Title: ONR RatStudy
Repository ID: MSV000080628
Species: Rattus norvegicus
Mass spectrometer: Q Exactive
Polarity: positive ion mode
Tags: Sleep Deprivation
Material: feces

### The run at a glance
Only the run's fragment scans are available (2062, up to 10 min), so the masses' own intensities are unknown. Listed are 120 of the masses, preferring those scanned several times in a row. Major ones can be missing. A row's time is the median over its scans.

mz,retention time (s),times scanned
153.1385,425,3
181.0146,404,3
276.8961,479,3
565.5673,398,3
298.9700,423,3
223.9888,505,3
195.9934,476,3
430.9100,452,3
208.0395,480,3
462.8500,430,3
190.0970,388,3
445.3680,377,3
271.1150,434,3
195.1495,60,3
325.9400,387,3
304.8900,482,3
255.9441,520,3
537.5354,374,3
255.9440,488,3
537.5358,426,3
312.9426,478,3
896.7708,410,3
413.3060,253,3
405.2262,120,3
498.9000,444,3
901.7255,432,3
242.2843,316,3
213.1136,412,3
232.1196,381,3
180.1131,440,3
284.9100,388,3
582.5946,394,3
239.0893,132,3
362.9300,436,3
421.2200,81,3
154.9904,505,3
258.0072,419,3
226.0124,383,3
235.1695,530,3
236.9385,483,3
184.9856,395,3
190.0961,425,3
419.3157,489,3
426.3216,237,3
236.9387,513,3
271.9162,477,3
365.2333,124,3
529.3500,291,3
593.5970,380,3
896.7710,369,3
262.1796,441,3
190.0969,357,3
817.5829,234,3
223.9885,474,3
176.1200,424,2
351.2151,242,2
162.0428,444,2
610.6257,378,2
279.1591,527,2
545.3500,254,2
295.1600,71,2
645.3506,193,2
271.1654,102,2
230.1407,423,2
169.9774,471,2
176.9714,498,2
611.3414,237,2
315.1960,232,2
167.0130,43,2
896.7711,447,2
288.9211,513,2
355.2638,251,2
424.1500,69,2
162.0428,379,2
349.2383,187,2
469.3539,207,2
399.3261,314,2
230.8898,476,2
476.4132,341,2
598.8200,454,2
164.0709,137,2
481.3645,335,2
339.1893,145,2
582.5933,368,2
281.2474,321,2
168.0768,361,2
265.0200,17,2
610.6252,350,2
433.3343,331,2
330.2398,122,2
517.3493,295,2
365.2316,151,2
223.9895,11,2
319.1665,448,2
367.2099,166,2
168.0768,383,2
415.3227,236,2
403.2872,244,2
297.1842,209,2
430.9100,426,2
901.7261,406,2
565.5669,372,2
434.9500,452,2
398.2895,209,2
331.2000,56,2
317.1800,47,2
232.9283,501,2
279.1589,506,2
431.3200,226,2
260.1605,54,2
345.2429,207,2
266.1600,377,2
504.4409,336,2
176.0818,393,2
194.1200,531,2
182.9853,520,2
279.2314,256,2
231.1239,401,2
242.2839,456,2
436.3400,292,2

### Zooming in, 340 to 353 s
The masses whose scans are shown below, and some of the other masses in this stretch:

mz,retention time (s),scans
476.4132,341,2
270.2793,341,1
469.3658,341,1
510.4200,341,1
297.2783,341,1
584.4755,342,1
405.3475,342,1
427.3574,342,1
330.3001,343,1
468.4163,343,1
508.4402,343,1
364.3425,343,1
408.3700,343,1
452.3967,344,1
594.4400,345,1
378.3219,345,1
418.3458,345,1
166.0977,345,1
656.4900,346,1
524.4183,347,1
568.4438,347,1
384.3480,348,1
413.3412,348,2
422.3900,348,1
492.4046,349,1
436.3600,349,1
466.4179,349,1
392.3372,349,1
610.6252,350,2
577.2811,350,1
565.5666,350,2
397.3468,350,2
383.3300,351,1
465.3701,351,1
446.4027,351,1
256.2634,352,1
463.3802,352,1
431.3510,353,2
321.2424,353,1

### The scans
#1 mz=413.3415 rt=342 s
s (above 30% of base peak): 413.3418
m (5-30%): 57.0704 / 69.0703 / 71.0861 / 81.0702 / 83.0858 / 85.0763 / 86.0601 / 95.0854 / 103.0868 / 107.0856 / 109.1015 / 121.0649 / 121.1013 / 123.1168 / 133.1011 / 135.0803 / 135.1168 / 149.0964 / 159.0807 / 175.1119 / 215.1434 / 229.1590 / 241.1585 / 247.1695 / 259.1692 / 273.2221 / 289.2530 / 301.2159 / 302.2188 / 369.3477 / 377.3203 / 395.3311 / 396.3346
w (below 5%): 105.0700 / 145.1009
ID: Best ion formula, uncertain: C28H45O2+. Confidence 0.70.
Peaks:
57.0704: C4H9+
69.0703: C5H9+
71.0861: C5H11+
81.0702: C6H9+
83.0858: C6H11+
95.0854: C7H11+
105.0700: C8H9+
107.0856: C8H11+
109.1015: C8H13+
121.0649: C8H9O+
121.1013: C9H13+
123.1168: C9H15+
133.1011: C10H13+
135.0803: C9H11O+
135.1168: C10H15+
145.1009: C11H13+
149.0964: C10H13O+
159.0807: C11H11O+
175.1119: C12H15O+
215.1434: C15H19O+
229.1590: C16H21O+
241.1585: C17H21O+
247.1695: C16H23O2+
259.1692: C17H23O2+
273.2221: C19H29O+
289.2530: C20H33O+
301.2159: C20H29O2+
377.3203: C28H41+
395.3311: C28H43O+
413.3418: C28H45O2+ precursor

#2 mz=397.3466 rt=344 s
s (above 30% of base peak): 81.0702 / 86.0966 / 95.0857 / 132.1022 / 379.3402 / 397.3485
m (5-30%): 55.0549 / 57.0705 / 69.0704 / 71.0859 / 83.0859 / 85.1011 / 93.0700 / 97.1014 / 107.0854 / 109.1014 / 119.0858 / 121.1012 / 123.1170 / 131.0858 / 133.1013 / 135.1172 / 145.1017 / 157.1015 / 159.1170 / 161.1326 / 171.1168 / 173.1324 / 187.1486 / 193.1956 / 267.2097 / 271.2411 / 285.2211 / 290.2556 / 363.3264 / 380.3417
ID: By mass alone: 173.1324 C13H17+, 171.1168 C13H15+, 161.1326 C12H17+, 159.1170 C12H15+, 157.1015 C12H13+, 145.1017 C11H13+, 135.1172 C10H15+, 133.1013 C10H13+, 132.1022 C6H14NO2+, 131.0858 C10H11+, 123.1170 C9H15+, 121.1012 C9H13+, 119.0858 C9H11+, 109.1014 C8H13+, 107.0854 C8H11+, 97.1014 C7H13+, 95.0857 C7H11+, 93.0700 C7H9+, 86.0966 C5H12N+, 85.1011 C6H13+, 83.0859 C6H11+, 81.0702 C6H9+, 71.0859 C5H11+, 69.0704 C5H9+, 57.0705 C4H9+, 55.0549 C4H7+. Commonly read as 86.0966 (leucine or isoleucine immonium), though other structures fit.

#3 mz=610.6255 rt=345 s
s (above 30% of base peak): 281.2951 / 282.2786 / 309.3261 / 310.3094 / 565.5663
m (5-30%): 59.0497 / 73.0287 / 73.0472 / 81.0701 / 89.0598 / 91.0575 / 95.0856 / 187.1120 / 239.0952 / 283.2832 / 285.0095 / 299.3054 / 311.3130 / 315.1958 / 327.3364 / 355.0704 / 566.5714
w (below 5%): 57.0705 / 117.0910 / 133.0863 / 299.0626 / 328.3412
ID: Neutral losses: C2H7N to 565.5663. By mass alone: 95.0856 C7H11+, 89.0598 C4H9O2+, 81.0701 C6H9+, 73.0287 C3H5O2+, 59.0497 C3H7O+. Tentative formulas, best first: C38H80N3O2+ 0.17.

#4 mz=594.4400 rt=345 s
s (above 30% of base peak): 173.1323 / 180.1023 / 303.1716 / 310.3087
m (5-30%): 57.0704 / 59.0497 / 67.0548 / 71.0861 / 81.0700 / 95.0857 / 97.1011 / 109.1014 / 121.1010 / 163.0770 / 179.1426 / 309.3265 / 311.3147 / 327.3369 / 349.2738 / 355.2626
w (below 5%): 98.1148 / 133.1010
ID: By mass alone: 173.1323 C13H17+, 121.1010 C9H13+, 109.1014 C8H13+, 97.1011 C7H13+, 95.0857 C7H11+, 81.0700 C6H9+, 71.0861 C5H11+, 67.0548 C5H7+, 59.0497 C3H7O+, 57.0704 C4H9+.

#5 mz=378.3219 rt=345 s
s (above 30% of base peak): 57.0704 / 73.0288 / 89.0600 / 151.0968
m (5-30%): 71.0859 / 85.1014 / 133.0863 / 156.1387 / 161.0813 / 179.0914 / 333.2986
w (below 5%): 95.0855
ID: Likely formula C20H40O5 ([M+NH4]+, ion C20H44NO5+). Confidence 0.96.
Peaks:
57.0704: C4H9+
71.0859: C5H11+
73.0288: C3H5O2+
85.1014: C6H13+
95.0855: C7H11+
151.0968: C6H15O4+
156.1387: C9H18NO+
161.0813: C7H13O4+
179.0914: C7H15O5+
333.2986: C19H41O4+
Candidates for C20H40O5 [M+NH4]+, with the chance of each:
CCCCCCCCCCCCCOCCOCCOCCOC=O (in silico) 17%
other 83%

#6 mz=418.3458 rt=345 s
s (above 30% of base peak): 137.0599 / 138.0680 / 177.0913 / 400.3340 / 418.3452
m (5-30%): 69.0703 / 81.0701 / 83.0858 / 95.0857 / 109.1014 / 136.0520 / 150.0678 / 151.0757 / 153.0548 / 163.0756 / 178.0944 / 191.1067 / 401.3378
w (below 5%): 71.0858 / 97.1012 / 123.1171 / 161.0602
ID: Neutral losses: H2O to 400.3340. By mass alone: 123.1171 C9H15+, 109.1014 C8H13+, 95.0857 C7H11+, 83.0858 C6H11+, 81.0701 C6H9+, 69.0703 C5H9+.

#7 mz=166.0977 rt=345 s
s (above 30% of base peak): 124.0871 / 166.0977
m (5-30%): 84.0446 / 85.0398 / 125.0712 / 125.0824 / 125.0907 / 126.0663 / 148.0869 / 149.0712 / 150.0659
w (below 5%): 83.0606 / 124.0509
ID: The ion is C8H12N3O+. Confidence 1.00.
Peaks:
83.0606: C4H7N2+
84.0446: C4H6NO+
85.0398: C3H5N2O+
124.0509: C5H6N3O+
124.0871: C6H10N3+
125.0712: C6H9N2O+
126.0663: C5H8N3O+
148.0869: C8H10N3+
149.0712: C8H9N2O+
150.0659: C7H8N3O+
166.0977: C8H12N3O+ precursor

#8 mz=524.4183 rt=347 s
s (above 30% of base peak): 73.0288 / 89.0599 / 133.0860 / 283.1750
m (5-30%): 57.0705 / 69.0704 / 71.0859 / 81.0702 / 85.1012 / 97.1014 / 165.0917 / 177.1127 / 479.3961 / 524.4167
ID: Likely formula C27H54O8 ([M+NH4]+, ion C27H58NO8+). Confidence 0.94. Class: Carboxylic acids and derivatives.
Peaks:
57.0705: C4H9+
69.0704: C5H9+
71.0859: C5H11+
73.0288: C3H5O2+
81.0702: C6H9+
85.1012: C6H13+
97.1014: C7H13+
165.0917: C10H13O2+
283.1750: C12H27O7+
479.3961: C26H55O7+
524.4167: C27H58NO8+ precursor
Candidates for C27H54O8 [M+NH4]+, with the chance of each:
CCCCCCCCCCCCCCOCCOCCOCCOCCOCCOCCOC=O (in silico) 14%
other 86%

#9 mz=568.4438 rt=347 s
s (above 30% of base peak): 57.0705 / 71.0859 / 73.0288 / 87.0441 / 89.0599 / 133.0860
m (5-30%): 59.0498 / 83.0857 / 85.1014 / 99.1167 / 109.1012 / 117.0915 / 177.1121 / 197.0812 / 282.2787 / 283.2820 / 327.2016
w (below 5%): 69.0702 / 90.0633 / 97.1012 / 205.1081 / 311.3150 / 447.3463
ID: Likely formula C29H58O9 ([M+NH4]+, ion C29H62NO9+). Confidence 0.94.
Peaks:
57.0705: C4H9+
59.0498: C3H7O+
69.0702: C5H9+
71.0859: C5H11+
73.0288: C3H5O2+
83.0857: C6H11+
85.1014: C6H13+
87.0441: C4H7O2+
89.0599: C4H9O2+
97.1012: C7H13+
99.1167: C7H15+
109.1012: C8H13+
117.0915: C6H13O2+
133.0860: C6H13O3+
177.1121: C8H17O4+
197.0812: C10H13O4+
205.1081: C9H17O5+
282.2787: C18H36NO+
327.2016: C14H31O8+

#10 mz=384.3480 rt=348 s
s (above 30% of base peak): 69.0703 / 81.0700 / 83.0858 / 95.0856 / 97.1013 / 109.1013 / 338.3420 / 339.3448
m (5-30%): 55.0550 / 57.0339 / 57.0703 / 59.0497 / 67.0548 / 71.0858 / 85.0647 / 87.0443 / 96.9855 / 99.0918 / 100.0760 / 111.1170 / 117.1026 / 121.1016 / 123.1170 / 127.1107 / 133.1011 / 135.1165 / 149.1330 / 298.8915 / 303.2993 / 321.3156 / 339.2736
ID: Likely formula C23H45NO3 ([M+H]+, ion C23H46NO3+). Confidence 0.94.
Peaks:
55.0550: C4H7+
57.0339: C3H5O+
57.0703: C4H9+
59.0497: C3H7O+
67.0548: C5H7+
69.0703: C5H9+
71.0858: C5H11+
81.0700: C6H9+
83.0858: C6H11+
85.0647: C5H9O+
87.0443: C4H7O2+
95.0856: C7H11+
97.1013: C7H13+
100.0760: C5H10NO+
109.1013: C8H13+
111.1170: C8H15+
121.1016: C9H13+
123.1170: C9H15+
133.1011: C10H13+
135.1165: C10H15+
149.1330: C11H17+
321.3156: C22H41O+
338.3420: C22H44NO+

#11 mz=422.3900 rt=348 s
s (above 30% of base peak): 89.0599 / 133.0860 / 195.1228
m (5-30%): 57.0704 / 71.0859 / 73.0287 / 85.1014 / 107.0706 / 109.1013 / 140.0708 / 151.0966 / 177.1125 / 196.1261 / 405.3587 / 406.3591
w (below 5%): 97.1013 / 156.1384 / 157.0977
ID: By mass alone: 109.1013 C8H13+, 107.0706 C4H11O3+, 89.0599 C4H9O2+, 85.1014 C6H13+, 73.0287 C3H5O2+, 71.0859 C5H11+, 57.0704 C4H9+. Commonly read as 89.0599 (polyethylene glycol unit), though other structures fit.

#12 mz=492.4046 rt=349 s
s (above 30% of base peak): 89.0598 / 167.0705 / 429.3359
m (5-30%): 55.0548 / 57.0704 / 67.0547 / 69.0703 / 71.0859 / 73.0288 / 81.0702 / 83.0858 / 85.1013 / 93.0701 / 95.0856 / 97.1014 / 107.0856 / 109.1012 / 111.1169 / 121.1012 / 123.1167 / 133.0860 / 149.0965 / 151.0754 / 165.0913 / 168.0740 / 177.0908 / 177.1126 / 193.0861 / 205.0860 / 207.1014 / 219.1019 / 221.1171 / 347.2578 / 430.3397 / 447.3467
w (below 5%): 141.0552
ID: The ion is C30H54NO4+. Confidence 0.93.
Peaks:
55.0548: C4H7+
57.0704: C4H9+
67.0547: C5H7+
69.0703: C5H9+
71.0859: C5H11+
73.0288: C3H5O2+
81.0702: C6H9+
83.0858: C6H11+
85.1013: C6H13+
93.0701: C7H9+
95.0856: C7H11+
97.1014: C7H13+
107.0856: C8H11+
109.1012: C8H13+
111.1169: C8H15+
121.1012: C9H13+
123.1167: C9H15+
141.0552: C7H9O3+
149.0965: C10H13O+
151.0754: C9H11O2+
165.0913: C10H13O2+
167.0705: C9H11O3+
177.0908: C11H13O2+
193.0861: C11H13O3+
205.0860: C12H13O3+
207.1014: C12H15O3+
219.1019: C13H15O3+
221.1171: C13H17O3+
347.2578: C22H35O3+
429.3359: C28H45O3+
447.3467: C28H47O4+

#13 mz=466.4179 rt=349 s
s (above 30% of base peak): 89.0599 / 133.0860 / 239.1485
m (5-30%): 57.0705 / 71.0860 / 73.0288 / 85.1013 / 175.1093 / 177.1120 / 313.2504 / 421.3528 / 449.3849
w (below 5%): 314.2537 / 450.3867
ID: By mass alone: 89.0599 C4H9O2+, 85.1013 C6H13+, 73.0288 C3H5O2+, 71.0860 C5H11+, 57.0705 C4H9+. Commonly read as 89.0599 (polyethylene glycol unit), though other structures fit.

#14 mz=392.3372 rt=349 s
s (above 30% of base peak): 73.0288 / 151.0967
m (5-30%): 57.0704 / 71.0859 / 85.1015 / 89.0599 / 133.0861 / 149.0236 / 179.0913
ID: Likely formula C21H42O5 ([M+NH4]+, ion C21H46NO5+). Confidence 0.74.
Peaks:
57.0704: C4H9+
71.0859: C5H11+
73.0288: C3H5O2+
85.1015: C6H13+
151.0967: C6H15O4+
179.0913: C7H15O5+
Candidates for C21H42O5 [M+NH4]+, with the chance of each:
CCCCCCCCCCCCCCOCCOCCOCCOC=O (in silico) 17%
other 83%

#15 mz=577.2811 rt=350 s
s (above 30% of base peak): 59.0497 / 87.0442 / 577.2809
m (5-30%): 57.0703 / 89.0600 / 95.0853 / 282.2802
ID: By mass alone: 95.0853 C7H11+, 89.0600 C4H9O2+, 87.0442 C4H7O2+, 59.0497 C3H7O+, 57.0703 C4H9+. Tentative formulas, best first: C22H45N2O15+ 0.15.

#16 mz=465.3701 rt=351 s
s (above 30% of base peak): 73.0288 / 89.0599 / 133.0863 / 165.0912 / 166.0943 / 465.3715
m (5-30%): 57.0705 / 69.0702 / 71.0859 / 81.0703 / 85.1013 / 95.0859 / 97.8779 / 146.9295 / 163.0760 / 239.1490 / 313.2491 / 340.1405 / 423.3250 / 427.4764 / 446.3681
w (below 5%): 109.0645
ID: Likely formula C30H50O2 ([M+Na]+, ion C30H50NaO2+). This ion alone may not settle the call. Confidence 0.71.
Peaks:
57.0705: C4H9+
69.0702: C5H9+
71.0859: C5H11+
73.0288: C3H5O2+
81.0703: C6H9+
85.1013: C6H13+
95.0859: C7H11+
109.0645: C7H9O+
163.0760: C10H11O2+
165.0912: C10H13O2+
313.2491: C20H34NaO+
423.3250: C27H44NaO2+
465.3715: C30H50NaO2+ precursor

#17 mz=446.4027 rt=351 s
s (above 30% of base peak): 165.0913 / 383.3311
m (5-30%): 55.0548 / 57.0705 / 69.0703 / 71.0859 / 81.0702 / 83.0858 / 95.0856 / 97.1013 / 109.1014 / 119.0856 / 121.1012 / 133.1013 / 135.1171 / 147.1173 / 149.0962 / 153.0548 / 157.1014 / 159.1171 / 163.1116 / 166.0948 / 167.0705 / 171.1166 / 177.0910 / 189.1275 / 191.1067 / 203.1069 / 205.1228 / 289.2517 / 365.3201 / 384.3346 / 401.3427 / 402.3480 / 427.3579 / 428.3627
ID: By mass alone: 171.1166 C13H15+, 159.1171 C12H15+, 157.1014 C12H13+, 147.1173 C11H15+, 135.1171 C10H15+, 133.1013 C10H13+, 121.1012 C9H13+, 119.0856 C9H11+, 109.1014 C8H13+, 97.1013 C7H13+, 95.0856 C7H11+, 83.0858 C6H11+, 81.0702 C6H9+, 71.0859 C5H11+, 69.0703 C5H9+, 57.0705 C4H9+, 55.0548 C4H7+.

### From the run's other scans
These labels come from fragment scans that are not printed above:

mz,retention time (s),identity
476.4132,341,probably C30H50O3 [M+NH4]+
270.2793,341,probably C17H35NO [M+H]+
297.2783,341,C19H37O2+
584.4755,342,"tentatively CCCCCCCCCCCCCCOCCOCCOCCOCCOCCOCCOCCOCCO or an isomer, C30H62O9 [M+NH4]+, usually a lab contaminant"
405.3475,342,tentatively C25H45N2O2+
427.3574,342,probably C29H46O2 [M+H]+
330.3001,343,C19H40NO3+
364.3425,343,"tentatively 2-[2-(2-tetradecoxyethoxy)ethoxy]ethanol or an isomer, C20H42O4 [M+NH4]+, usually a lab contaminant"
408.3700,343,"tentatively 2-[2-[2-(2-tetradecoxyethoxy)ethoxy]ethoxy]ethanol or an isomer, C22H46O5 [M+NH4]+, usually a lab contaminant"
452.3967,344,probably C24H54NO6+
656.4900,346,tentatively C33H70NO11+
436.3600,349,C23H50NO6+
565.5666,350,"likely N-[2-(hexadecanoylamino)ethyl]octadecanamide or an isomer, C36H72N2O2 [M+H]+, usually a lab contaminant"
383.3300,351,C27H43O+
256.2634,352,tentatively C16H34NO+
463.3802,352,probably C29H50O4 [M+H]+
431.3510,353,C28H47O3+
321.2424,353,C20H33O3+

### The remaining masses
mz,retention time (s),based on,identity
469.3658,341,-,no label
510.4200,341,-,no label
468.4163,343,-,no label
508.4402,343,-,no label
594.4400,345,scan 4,no label
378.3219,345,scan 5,probably C20H40O5 [M+NH4]+
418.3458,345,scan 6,no label
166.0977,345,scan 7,C8H12N3O+
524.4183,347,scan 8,probably C27H54O8 [M+NH4]+
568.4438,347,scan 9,probably C29H58O9 [M+NH4]+
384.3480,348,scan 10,probably C23H45NO3 [M+H]+
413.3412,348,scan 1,tentatively C28H45O2+
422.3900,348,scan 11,no label
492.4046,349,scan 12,C30H54NO4+
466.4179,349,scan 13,no label
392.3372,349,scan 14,probably C21H42O5 [M+NH4]+
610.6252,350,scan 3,no label
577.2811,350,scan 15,no label
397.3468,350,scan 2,no label
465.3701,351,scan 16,probably C30H50O2 [M+Na]+
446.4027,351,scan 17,no label